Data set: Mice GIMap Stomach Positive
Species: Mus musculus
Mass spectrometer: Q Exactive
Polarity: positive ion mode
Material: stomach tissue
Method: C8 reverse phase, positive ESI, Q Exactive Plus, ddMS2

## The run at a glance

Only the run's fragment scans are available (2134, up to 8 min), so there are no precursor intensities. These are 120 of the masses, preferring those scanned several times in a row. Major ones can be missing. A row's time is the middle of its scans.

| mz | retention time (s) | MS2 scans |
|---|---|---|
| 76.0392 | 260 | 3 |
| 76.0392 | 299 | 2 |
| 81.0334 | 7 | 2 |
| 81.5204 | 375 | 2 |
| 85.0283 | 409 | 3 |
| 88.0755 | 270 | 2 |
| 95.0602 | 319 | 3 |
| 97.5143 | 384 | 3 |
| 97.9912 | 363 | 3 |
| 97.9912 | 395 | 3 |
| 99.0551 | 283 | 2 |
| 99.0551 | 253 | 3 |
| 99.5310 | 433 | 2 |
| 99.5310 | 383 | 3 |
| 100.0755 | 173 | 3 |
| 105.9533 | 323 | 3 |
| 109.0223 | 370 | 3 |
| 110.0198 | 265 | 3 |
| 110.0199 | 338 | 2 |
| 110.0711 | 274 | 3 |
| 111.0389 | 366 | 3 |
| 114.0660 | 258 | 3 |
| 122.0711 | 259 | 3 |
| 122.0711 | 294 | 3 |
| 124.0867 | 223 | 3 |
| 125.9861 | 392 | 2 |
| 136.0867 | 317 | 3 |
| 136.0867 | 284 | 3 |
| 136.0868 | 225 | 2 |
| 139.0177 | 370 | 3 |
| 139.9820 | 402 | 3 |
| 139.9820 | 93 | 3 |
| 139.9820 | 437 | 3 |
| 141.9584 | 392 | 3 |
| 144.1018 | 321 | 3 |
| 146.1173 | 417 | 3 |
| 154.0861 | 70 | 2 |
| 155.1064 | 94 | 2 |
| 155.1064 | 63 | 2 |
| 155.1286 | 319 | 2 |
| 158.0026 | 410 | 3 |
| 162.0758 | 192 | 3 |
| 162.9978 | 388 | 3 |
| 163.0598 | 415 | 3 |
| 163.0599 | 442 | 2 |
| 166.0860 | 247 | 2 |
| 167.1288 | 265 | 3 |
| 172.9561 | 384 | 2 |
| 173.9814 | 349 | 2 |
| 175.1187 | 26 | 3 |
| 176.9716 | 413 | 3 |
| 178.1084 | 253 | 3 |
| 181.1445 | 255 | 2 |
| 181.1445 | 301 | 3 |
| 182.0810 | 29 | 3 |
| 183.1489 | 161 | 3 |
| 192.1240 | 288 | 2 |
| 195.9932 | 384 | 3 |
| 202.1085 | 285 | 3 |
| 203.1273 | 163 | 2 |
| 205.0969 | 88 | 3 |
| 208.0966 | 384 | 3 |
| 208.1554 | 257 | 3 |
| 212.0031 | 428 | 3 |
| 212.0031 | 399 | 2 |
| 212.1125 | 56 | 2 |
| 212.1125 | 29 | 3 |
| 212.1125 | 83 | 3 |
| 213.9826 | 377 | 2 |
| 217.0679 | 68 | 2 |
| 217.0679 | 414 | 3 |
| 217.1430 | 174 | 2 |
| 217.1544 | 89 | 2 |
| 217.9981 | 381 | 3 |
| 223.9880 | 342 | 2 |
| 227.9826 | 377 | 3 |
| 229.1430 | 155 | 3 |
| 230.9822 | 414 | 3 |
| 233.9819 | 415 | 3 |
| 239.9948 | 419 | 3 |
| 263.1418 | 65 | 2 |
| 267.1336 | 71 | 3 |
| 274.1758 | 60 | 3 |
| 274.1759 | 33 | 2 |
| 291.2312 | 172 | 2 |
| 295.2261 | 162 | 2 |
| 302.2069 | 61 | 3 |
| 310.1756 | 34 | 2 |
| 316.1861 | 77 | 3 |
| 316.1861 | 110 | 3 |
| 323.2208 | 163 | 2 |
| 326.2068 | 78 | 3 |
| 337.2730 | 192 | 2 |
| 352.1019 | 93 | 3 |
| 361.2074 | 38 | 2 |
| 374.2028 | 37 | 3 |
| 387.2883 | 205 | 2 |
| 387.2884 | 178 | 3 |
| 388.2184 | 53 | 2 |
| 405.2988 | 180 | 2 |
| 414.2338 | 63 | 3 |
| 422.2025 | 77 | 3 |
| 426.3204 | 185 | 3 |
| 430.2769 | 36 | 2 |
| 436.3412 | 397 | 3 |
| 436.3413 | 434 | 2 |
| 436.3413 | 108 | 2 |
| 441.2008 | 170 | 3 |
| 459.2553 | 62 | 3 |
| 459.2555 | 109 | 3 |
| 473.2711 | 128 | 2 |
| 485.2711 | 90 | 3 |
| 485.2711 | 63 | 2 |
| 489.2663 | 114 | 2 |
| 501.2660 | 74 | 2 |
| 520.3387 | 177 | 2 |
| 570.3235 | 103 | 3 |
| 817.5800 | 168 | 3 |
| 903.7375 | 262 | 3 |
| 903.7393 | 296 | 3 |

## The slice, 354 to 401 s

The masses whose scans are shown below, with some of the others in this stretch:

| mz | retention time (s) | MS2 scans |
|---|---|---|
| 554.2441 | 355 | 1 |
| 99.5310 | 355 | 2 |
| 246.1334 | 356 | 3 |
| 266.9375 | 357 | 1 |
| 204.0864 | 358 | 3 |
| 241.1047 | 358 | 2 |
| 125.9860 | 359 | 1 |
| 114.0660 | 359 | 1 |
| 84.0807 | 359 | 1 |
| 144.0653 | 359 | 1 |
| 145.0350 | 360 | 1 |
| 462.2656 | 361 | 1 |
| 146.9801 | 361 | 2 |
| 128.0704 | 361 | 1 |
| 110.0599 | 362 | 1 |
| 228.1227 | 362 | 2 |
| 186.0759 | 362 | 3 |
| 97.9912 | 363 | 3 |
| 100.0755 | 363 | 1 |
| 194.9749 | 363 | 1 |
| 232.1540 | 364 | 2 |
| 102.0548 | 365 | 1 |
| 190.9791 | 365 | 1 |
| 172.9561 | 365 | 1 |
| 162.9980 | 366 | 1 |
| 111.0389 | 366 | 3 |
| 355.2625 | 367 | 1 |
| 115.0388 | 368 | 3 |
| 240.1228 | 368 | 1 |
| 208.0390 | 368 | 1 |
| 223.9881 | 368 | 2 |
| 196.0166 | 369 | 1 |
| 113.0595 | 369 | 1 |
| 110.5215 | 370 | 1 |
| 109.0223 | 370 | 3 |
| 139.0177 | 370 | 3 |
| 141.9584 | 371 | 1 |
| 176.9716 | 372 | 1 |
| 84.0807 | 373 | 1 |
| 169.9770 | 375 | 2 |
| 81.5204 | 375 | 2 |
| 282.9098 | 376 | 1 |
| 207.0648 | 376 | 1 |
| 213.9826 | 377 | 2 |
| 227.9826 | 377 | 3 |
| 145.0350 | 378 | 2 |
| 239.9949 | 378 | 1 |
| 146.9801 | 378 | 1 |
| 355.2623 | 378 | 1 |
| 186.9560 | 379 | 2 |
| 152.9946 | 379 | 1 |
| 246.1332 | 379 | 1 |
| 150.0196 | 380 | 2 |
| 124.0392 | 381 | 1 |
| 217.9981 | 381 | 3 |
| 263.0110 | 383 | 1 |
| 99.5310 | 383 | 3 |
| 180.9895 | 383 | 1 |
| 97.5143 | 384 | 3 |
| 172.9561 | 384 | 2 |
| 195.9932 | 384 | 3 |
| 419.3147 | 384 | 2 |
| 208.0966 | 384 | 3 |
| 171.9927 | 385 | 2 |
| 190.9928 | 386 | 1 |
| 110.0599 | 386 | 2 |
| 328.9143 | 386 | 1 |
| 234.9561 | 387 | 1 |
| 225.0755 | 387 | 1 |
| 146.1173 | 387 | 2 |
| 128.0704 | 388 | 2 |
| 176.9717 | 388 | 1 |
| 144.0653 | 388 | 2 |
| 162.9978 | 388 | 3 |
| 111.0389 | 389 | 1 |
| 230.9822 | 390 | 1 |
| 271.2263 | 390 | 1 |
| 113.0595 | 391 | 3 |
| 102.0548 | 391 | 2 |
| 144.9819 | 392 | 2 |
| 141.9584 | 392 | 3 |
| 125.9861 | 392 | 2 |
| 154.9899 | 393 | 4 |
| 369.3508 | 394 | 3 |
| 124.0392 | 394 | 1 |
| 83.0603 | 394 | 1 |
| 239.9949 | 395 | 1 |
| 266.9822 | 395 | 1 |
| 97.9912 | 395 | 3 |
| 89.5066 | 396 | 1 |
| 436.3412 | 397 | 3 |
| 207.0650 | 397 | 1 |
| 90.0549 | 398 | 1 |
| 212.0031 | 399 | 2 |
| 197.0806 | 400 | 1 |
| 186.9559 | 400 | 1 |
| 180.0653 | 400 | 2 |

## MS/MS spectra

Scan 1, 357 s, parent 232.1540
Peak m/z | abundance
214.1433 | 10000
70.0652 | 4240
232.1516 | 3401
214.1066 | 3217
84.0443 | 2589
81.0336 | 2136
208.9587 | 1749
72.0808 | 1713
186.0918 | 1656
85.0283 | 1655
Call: The ion is C11H22NO4+. (p = 0.97).
Assigned peaks: 232.1516 precursor; 214.1433 C11H20NO3+ (H2O lost); 85.0283 C4H5O2+; 84.0443 C4H6NO+; 81.0336 C5H5O+; 72.0808 C4H10N+; 70.0652 C4H8N+

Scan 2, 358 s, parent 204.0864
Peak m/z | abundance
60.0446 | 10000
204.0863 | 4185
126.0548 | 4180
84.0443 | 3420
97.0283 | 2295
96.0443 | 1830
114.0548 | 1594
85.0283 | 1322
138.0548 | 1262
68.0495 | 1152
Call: The ion is C8H14NO5+. (p = 1.00).
Assigned peaks: 204.0863 precursor; 138.0548 C7H8NO2+; 126.0548 C6H8NO2+ (C2H6O3 lost); 114.0548 C5H8NO2+ (C3H6O3 lost); 97.0283 C5H5O2+; 96.0443 C5H6NO+; 85.0283 C4H5O2+; 84.0443 C4H6NO+; 68.0495 C4H6N+; 60.0446 C2H6NO+

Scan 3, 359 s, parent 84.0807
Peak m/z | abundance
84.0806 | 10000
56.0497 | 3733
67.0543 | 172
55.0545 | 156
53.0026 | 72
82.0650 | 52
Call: The ion is C5H10N+. (p = 1.00).
Assigned peaks: 84.0806 precursor; 67.0543 C5H7+ (NH3 lost); 56.0497 C3H6N+ (C2H4 lost); 55.0545 C4H7+ (CH3N lost)

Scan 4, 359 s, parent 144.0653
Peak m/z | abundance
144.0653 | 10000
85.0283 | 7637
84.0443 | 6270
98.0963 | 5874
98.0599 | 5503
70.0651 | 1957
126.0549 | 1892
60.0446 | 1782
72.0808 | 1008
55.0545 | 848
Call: The ion is C6H10NO3+. (p = 0.95).
Assigned peaks: 144.0653 precursor; 126.0549 C6H8NO2+ (H2O lost); 98.0599 C5H8NO+ (CH2O2 lost); 85.0283 C4H5O2+ (C2H5NO lost); 84.0443 C4H6NO+ (C2H4O2 lost); 72.0808 C4H10N+ (C2O3 lost); 70.0651 C4H8N+ (C2H2O3 lost); 60.0446 C2H6NO+ (C4H4O2 lost); 55.0545 C4H7+ (C2H3NO3 lost)

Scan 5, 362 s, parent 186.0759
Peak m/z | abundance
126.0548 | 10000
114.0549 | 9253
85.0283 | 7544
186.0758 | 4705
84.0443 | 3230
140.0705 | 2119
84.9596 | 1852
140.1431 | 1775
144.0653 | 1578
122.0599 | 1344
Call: The ion is C8H12NO4+. (p = 1.00).
Assigned peaks: 186.0758 precursor; 144.0653 C6H10NO3+ (C2H2O lost); 140.0705 C7H10NO2+ (CH2O2 lost); 126.0548 C6H8NO2+ (C2H4O2 lost); 122.0599 C7H8NO+ (CH2O2 + H2O lost); 114.0549 C5H8NO2+ (C3H4O2 lost); 85.0283 C4H5O2+; 84.0443 C4H6NO+

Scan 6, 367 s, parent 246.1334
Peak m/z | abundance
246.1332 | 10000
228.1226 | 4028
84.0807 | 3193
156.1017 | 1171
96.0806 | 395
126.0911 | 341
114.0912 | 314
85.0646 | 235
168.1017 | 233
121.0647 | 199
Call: The ion is C11H20NO5+. (p = 0.99).
Assigned peaks: 246.1332 precursor; 228.1226 C11H18NO4+ (H2O lost); 168.1017 C9H14NO2+ (C2H6O3 lost); 156.1017 C8H14NO2+ (C3H6O3 lost); 126.0911 C7H12NO+; 121.0647 C8H9O+; 114.0912 C6H12NO+; 96.0806 C6H10N+; 85.0646 C5H9O+; 84.0807 C5H10N+

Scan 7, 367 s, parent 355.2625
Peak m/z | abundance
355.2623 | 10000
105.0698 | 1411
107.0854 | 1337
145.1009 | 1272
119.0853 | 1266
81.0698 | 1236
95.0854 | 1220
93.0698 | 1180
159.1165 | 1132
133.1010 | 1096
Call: The ion is C24H35O2+. (p = 1.00).
Assigned peaks: 355.2623 precursor; 159.1165 C12H15+; 145.1009 C11H13+; 133.1010 C10H13+; 119.0853 C9H11+; 107.0854 C8H11+; 105.0698 C8H9+; 95.0854 C7H11+; 93.0698 C7H9+; 81.0698 C6H9+

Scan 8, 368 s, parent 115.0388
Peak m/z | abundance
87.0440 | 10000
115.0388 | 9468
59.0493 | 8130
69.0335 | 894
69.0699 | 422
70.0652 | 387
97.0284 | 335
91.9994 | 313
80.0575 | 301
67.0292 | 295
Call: C5H7O3+; most likely C5H6O3 as [M+H]+. No structure assigned. (p = 0.91).
Assigned peaks: 115.0388 precursor; 87.0440 C4H7O2+ (CO lost); 69.0335 C4H5O+ (CH2O2 lost); 59.0493 C3H7O+ (C2O2 lost)

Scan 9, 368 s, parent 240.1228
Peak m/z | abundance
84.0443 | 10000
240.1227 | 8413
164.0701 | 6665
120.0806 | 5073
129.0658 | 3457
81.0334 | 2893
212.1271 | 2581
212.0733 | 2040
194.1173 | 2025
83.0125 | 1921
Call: The ion is C12H18NO4+. (p = 0.97).
Assigned peaks: 240.1227 precursor; 212.1271 C11H18NO3+ (CO lost); 194.1173 C11H16NO2+ (CH2O2 lost); 164.0701 C9H10NO2+ (C3H8O2 lost); 120.0806 C8H10N+; 84.0443 C4H6NO+; 83.0125 C4H3O2+; 81.0334 C5H5O+

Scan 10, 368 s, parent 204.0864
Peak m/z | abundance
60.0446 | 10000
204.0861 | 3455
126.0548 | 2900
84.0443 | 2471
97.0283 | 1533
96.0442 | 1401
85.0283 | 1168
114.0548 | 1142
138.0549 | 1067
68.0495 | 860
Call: The ion is C8H14NO5+. (p = 1.00).
Assigned peaks: 204.0861 precursor; 138.0549 C7H8NO2+; 126.0548 C6H8NO2+ (C2H6O3 lost); 114.0548 C5H8NO2+ (C3H6O3 lost); 97.0283 C5H5O2+; 96.0442 C5H6NO+; 85.0283 C4H5O2+; 84.0443 C4H6NO+; 68.0495 C4H6N+; 60.0446 C2H6NO+

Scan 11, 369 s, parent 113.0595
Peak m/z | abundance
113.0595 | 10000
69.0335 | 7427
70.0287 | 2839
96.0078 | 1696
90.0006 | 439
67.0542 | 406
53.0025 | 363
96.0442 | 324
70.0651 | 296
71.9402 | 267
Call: The ion is C6H9O2+. (p = 0.99).
Assigned peaks: 113.0595 precursor; 69.0335 C4H5O+ (C2H4O lost); 67.0542 C5H7+ (CH2O2 lost); 53.0025 C3HO+ (C3H8O lost)
Possible structures for C6H10O3 [M+H-H2O]+ (probability): (Hydroxyethyl)methacrylate, C=C(C)C(=O)OCCO: 0.49; other: 0.51

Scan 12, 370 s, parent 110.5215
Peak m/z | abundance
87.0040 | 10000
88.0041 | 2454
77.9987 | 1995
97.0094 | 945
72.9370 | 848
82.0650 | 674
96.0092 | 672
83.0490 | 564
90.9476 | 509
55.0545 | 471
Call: Formula: undetermined. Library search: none.

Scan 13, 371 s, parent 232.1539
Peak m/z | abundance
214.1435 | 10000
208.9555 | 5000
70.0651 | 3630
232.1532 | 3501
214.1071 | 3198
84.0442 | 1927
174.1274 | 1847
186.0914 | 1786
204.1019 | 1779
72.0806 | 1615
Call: The ion is C11H22NO4+. (p = 0.97).
Assigned peaks: 232.1532 precursor; 214.1435 C11H20NO3+ (H2O lost); 84.0442 C4H6NO+; 72.0806 C4H10N+; 70.0651 C4H8N+

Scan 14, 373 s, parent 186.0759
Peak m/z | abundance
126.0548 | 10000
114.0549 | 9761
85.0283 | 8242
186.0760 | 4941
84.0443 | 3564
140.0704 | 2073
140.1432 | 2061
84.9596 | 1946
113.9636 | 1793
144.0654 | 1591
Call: The ion is C8H12NO4+. (p = 0.99).
Assigned peaks: 186.0760 precursor; 144.0654 C6H10NO3+ (C2H2O lost); 140.0704 C7H10NO2+ (CH2O2 lost); 126.0548 C6H8NO2+ (C2H4O2 lost); 114.0549 C5H8NO2+ (C3H4O2 lost); 85.0283 C4H5O2+; 84.0443 C4H6NO+

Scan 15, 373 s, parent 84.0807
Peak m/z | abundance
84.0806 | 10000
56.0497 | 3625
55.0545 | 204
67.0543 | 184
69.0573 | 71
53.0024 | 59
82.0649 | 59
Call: The ion is C5H10N+. (p = 1.00).
Assigned peaks: 84.0806 precursor; 67.0543 C5H7+ (NH3 lost); 56.0497 C3H6N+ (C2H4 lost); 55.0545 C4H7+ (CH3N lost)

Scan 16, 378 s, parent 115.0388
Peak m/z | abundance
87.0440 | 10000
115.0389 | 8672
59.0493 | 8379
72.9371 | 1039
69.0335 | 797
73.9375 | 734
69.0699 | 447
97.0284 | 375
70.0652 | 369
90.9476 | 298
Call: The ion is C5H7O3+. May be an in-source fragment. (p = 1.00).
Assigned peaks: 115.0389 precursor; 87.0440 C4H7O2+ (CO lost); 69.0335 C4H5O+ (CH2O2 lost); 59.0493 C3H7O+ (C2O2 lost)

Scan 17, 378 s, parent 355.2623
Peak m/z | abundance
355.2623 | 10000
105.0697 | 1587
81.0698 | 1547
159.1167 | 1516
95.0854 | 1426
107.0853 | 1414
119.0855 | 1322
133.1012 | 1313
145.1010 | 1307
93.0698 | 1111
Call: The ion is C24H35O2+. (p = 1.00).
Assigned peaks: 355.2623 precursor; 159.1167 C12H15+; 145.1010 C11H13+; 133.1012 C10H13+; 119.0855 C9H11+; 107.0853 C8H11+; 105.0697 C8H9+; 95.0854 C7H11+; 93.0698 C7H9+; 81.0698 C6H9+

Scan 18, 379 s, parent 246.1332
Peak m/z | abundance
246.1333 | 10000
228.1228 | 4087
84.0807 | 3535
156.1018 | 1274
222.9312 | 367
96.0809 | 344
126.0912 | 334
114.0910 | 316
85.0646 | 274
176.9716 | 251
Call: The ion is C11H20NO5+. (p = 0.99).
Assigned peaks: 246.1333 precursor; 228.1228 C11H18NO4+ (H2O lost); 156.1018 C8H14NO2+ (C3H6O3 lost); 126.0912 C7H12NO+; 114.0910 C6H12NO+; 96.0809 C6H10N+; 85.0646 C5H9O+; 84.0807 C5H10N+

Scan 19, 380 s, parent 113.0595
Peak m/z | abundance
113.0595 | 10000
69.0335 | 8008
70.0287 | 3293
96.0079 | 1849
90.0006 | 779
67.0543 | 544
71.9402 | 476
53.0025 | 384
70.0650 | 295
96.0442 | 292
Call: The ion is C6H9O2+. (p = 0.99).
Assigned peaks: 113.0595 precursor; 69.0335 C4H5O+ (C2H4O lost); 67.0543 C5H7+ (CH2O2 lost); 53.0025 C3HO+ (C3H8O lost)
Possible structures for C6H10O3 [M+H-H2O]+ (probability): (Hydroxyethyl)methacrylate, C=C(C)C(=O)OCCO: 0.49; other: 0.51

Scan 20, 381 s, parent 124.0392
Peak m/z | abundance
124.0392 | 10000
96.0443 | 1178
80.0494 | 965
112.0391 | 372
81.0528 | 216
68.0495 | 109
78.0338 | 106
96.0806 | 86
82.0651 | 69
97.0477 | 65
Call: The ion is C6H6NO2+. (p = 1.00).
Assigned peaks: 124.0392 precursor; 96.0443 C5H6NO+ (CO lost); 80.0494 C5H6N+ (CO2 lost); 78.0338 C5H4N+ (CH2O2 lost); 68.0495 C4H6N+ (C2O2 lost)

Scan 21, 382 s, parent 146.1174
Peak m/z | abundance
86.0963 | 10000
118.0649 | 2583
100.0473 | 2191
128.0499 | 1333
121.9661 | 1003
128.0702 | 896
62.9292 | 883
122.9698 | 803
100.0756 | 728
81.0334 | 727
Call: The ion is C7H16NO2+. (p = 1.00). Likely class: Carboxylic acids and derivatives.
Assigned peaks: 100.0756 C5H10NO+ (C2H6O lost); 86.0963 C5H12N+ (C2H4O2 lost)

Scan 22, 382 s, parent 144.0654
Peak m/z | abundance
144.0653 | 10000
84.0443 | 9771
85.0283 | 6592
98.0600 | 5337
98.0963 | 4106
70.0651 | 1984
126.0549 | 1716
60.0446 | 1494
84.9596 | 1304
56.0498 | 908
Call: The ion is C6H10NO3+. May be an in-source fragment. (p = 1.00).
Assigned peaks: 144.0653 precursor; 126.0549 C6H8NO2+ (H2O lost); 98.0600 C5H8NO+ (CH2O2 lost); 85.0283 C4H5O2+ (C2H5NO lost); 84.0443 C4H6NO+ (C2H4O2 lost); 70.0651 C4H8N+ (C2H2O3 lost); 60.0446 C2H6NO+ (C4H4O2 lost); 56.0498 C3H6N+ (C3H4O3 lost)

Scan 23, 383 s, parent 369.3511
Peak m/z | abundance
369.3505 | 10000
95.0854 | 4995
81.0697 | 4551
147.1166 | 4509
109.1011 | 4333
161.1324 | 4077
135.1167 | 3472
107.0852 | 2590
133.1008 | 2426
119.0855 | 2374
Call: The ion is C27H45+. (p = 1.00).
Assigned peaks: 369.3505 precursor; 161.1324 C12H17+; 147.1166 C11H15+; 135.1167 C10H15+; 133.1008 C10H13+; 119.0855 C9H11+; 109.1011 C8H13+; 107.0852 C8H11+; 95.0854 C7H11+; 81.0697 C6H9+

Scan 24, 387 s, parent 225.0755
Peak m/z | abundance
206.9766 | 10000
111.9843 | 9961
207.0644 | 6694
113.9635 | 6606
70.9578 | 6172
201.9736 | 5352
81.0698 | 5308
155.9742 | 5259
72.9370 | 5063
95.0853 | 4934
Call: The ion is C11H13O5+. A better scan would help confirm this.

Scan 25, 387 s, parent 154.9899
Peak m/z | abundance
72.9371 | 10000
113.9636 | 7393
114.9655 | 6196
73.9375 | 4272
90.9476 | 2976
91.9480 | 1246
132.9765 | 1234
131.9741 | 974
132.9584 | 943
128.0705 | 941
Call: Likely iron adduct ion: FeC4H7N2O+. (p = 0.95)

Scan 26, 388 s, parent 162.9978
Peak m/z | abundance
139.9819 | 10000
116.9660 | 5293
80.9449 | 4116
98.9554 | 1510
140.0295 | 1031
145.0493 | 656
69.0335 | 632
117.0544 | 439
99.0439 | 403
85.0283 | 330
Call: Likely inorganic or metal-containing ion. A better scan would help confirm this. (p = 0.78)

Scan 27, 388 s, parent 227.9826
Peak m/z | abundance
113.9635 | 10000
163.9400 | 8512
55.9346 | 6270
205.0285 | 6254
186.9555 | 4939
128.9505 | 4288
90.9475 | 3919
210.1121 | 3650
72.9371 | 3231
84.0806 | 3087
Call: Likely iron adduct ion: FeC6H8N2O4+. (p = 0.84)

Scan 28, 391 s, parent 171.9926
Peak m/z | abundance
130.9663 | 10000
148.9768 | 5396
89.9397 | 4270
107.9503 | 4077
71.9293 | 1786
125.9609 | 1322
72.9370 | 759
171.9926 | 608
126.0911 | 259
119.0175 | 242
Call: Likely inorganic or metal-containing ion. (p = 0.80)

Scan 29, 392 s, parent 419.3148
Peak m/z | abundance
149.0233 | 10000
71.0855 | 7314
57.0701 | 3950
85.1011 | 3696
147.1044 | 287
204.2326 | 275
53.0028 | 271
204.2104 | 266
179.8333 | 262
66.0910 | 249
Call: C26H43O4+; most likely C26H42O4 as [M+H]+. No structure assigned. (p = 0.98).
Assigned peaks: 149.0233 C8H5O3+; 85.1011 C6H13+; 71.0855 C5H11+; 57.0701 C4H9+

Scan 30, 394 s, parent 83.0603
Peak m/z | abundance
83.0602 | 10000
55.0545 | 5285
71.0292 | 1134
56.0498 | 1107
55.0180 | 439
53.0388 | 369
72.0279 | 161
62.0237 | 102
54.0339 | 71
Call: C4H7N2+; most likely C4H6N2 as [M+H]+. No structure assigned.

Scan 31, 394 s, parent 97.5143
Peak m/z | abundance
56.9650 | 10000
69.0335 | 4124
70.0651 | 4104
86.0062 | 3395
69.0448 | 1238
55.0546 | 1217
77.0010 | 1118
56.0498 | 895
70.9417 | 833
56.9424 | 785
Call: Formula: undetermined. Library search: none.

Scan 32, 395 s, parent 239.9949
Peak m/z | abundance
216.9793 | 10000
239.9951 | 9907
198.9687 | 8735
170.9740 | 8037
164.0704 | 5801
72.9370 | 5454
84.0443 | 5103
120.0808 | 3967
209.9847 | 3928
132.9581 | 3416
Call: Likely inorganic or metal-containing ion. (p = 0.80)

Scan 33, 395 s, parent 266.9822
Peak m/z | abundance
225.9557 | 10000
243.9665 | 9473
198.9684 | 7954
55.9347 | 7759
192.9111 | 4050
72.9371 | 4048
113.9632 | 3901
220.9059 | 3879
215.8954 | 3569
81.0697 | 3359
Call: Likely inorganic or metal-containing ion. (p = 0.80)

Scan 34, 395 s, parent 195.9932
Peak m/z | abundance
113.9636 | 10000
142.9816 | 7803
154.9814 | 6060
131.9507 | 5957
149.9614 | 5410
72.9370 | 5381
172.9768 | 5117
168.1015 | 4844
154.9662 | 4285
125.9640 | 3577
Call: Likely inorganic or metal-containing ion. (p = 0.80)

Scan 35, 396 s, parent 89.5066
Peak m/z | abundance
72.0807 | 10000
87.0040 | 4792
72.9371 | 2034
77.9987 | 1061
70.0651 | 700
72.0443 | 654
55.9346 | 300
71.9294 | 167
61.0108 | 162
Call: Formula: undetermined. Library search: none.

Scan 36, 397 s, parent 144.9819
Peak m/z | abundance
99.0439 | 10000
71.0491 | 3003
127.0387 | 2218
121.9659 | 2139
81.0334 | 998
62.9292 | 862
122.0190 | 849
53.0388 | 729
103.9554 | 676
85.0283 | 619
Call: Formula: undetermined. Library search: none.

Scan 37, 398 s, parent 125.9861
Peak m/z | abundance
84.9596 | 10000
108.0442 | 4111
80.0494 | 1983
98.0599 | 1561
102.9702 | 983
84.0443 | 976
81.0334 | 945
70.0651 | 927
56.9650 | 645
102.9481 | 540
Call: Likely calcium adduct ion: CaC3H4NO2+. (p = 0.65)

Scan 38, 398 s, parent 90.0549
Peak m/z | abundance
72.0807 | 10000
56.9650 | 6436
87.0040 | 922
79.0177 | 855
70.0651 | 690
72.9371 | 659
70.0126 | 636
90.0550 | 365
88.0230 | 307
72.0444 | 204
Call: The ion is C3H8NO2+. Some main peaks are unassigned, so the spectrum may be mixed.

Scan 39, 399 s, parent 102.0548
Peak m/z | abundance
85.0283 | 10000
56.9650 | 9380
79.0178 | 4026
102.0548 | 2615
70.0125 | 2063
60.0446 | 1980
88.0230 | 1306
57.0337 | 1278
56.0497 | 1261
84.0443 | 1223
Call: Best ion formula, uncertain: C4H8NO2+.

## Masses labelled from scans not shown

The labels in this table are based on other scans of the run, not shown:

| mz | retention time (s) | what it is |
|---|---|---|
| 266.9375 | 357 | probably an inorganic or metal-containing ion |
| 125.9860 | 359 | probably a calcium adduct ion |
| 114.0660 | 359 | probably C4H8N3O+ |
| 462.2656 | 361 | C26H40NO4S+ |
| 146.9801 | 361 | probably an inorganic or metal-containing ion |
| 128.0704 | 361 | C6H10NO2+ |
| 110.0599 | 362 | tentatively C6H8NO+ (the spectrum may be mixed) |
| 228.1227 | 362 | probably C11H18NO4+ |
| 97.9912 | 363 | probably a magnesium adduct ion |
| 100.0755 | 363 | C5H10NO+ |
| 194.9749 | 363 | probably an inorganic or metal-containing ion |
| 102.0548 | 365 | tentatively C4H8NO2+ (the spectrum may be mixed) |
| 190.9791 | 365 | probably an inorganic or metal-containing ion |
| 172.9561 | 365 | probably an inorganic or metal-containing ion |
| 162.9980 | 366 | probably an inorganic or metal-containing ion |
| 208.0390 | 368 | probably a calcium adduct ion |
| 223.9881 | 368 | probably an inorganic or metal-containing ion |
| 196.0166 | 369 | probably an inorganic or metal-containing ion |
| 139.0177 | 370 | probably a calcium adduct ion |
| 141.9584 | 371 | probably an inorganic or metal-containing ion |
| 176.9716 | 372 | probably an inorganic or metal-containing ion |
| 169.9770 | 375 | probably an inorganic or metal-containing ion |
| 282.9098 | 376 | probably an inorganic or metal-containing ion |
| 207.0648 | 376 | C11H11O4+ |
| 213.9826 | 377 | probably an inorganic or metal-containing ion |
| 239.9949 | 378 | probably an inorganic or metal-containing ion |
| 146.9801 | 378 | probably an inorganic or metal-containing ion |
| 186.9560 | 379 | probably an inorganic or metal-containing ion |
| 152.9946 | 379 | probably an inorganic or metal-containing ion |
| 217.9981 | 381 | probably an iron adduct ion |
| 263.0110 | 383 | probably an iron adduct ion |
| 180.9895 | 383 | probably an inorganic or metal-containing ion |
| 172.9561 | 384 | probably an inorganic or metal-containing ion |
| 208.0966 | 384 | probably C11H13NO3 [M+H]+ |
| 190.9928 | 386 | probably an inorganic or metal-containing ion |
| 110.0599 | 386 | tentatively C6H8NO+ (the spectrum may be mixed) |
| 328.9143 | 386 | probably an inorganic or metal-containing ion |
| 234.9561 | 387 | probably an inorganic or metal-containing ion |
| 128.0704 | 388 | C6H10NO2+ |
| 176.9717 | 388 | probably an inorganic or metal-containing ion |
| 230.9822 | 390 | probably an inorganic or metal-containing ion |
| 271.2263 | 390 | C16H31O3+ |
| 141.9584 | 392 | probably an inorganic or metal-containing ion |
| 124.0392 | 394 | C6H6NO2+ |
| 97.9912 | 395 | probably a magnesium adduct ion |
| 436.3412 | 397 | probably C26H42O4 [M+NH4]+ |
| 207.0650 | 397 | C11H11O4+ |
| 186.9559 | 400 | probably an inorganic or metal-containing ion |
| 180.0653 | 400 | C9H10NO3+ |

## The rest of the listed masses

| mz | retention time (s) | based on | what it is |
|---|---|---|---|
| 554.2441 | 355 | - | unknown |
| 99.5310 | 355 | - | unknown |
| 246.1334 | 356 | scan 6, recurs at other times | C11H20NO5+ (perhaps background, or a peak's tail) |
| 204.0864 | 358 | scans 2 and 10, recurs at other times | C8H14NO5+ (perhaps background, or a peak's tail) |
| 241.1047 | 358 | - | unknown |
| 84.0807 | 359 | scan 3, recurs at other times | C5H10N+ (perhaps background, or a peak's tail) |
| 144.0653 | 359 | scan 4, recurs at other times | C6H10NO3+ (perhaps background, or a peak's tail) |
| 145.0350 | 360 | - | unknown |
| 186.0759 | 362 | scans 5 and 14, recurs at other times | C8H12NO4+ (perhaps background, or a peak's tail) |
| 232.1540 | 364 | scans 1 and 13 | C11H22NO4+ |
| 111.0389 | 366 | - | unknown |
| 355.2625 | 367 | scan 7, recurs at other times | C24H35O2+ (perhaps background, or a peak's tail) |
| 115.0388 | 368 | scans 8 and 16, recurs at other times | probably C5H6O3 [M+H]+ (perhaps background, or a peak's tail) |
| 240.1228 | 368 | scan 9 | C12H18NO4+ |
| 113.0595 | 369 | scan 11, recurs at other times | C6H9O2+ (perhaps background, or a peak's tail) |
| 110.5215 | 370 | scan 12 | unknown |
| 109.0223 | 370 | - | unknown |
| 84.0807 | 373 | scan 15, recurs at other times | C5H10N+ (perhaps background, or a peak's tail) |
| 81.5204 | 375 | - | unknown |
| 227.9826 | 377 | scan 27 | probably an iron adduct ion |
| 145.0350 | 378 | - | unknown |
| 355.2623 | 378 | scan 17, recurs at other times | C24H35O2+ (perhaps background, or a peak's tail) |
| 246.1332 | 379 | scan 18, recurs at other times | C11H20NO5+ (perhaps background, or a peak's tail) |
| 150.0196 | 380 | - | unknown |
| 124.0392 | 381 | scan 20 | C6H6NO2+ |
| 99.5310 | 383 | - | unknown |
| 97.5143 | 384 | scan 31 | unknown |
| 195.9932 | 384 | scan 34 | probably an inorganic or metal-containing ion |
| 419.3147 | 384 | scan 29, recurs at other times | probably C26H42O4 [M+H]+ (perhaps background, or a peak's tail) |
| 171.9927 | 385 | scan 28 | probably an inorganic or metal-containing ion |
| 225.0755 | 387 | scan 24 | probably C11H13O5+ |
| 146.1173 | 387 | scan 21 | C7H16NO2+ |
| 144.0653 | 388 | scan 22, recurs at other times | C6H10NO3+ (perhaps background, or a peak's tail) |
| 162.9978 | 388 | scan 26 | probably an inorganic or metal-containing ion |
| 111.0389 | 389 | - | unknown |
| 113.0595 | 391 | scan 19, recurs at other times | C6H9O2+ (perhaps background, or a peak's tail) |
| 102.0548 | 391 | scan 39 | tentatively C4H8NO2+ |
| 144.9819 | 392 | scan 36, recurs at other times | unknown (perhaps background, or a peak's tail) |
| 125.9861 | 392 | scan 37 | probably a calcium adduct ion |
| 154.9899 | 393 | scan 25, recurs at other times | probably an iron adduct ion (perhaps background, or a peak's tail) |
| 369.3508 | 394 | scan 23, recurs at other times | C27H45+ (perhaps background, or a peak's tail) |
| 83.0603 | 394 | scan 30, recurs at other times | probably C4H6N2 [M+H]+ (perhaps background, or a peak's tail) |
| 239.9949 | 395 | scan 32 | probably an inorganic or metal-containing ion |
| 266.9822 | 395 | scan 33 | probably an inorganic or metal-containing ion |
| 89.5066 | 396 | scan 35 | unknown |
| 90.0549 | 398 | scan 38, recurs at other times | probably C3H8NO2+ (the spectrum may be mixed) (perhaps background, or a peak's tail) |
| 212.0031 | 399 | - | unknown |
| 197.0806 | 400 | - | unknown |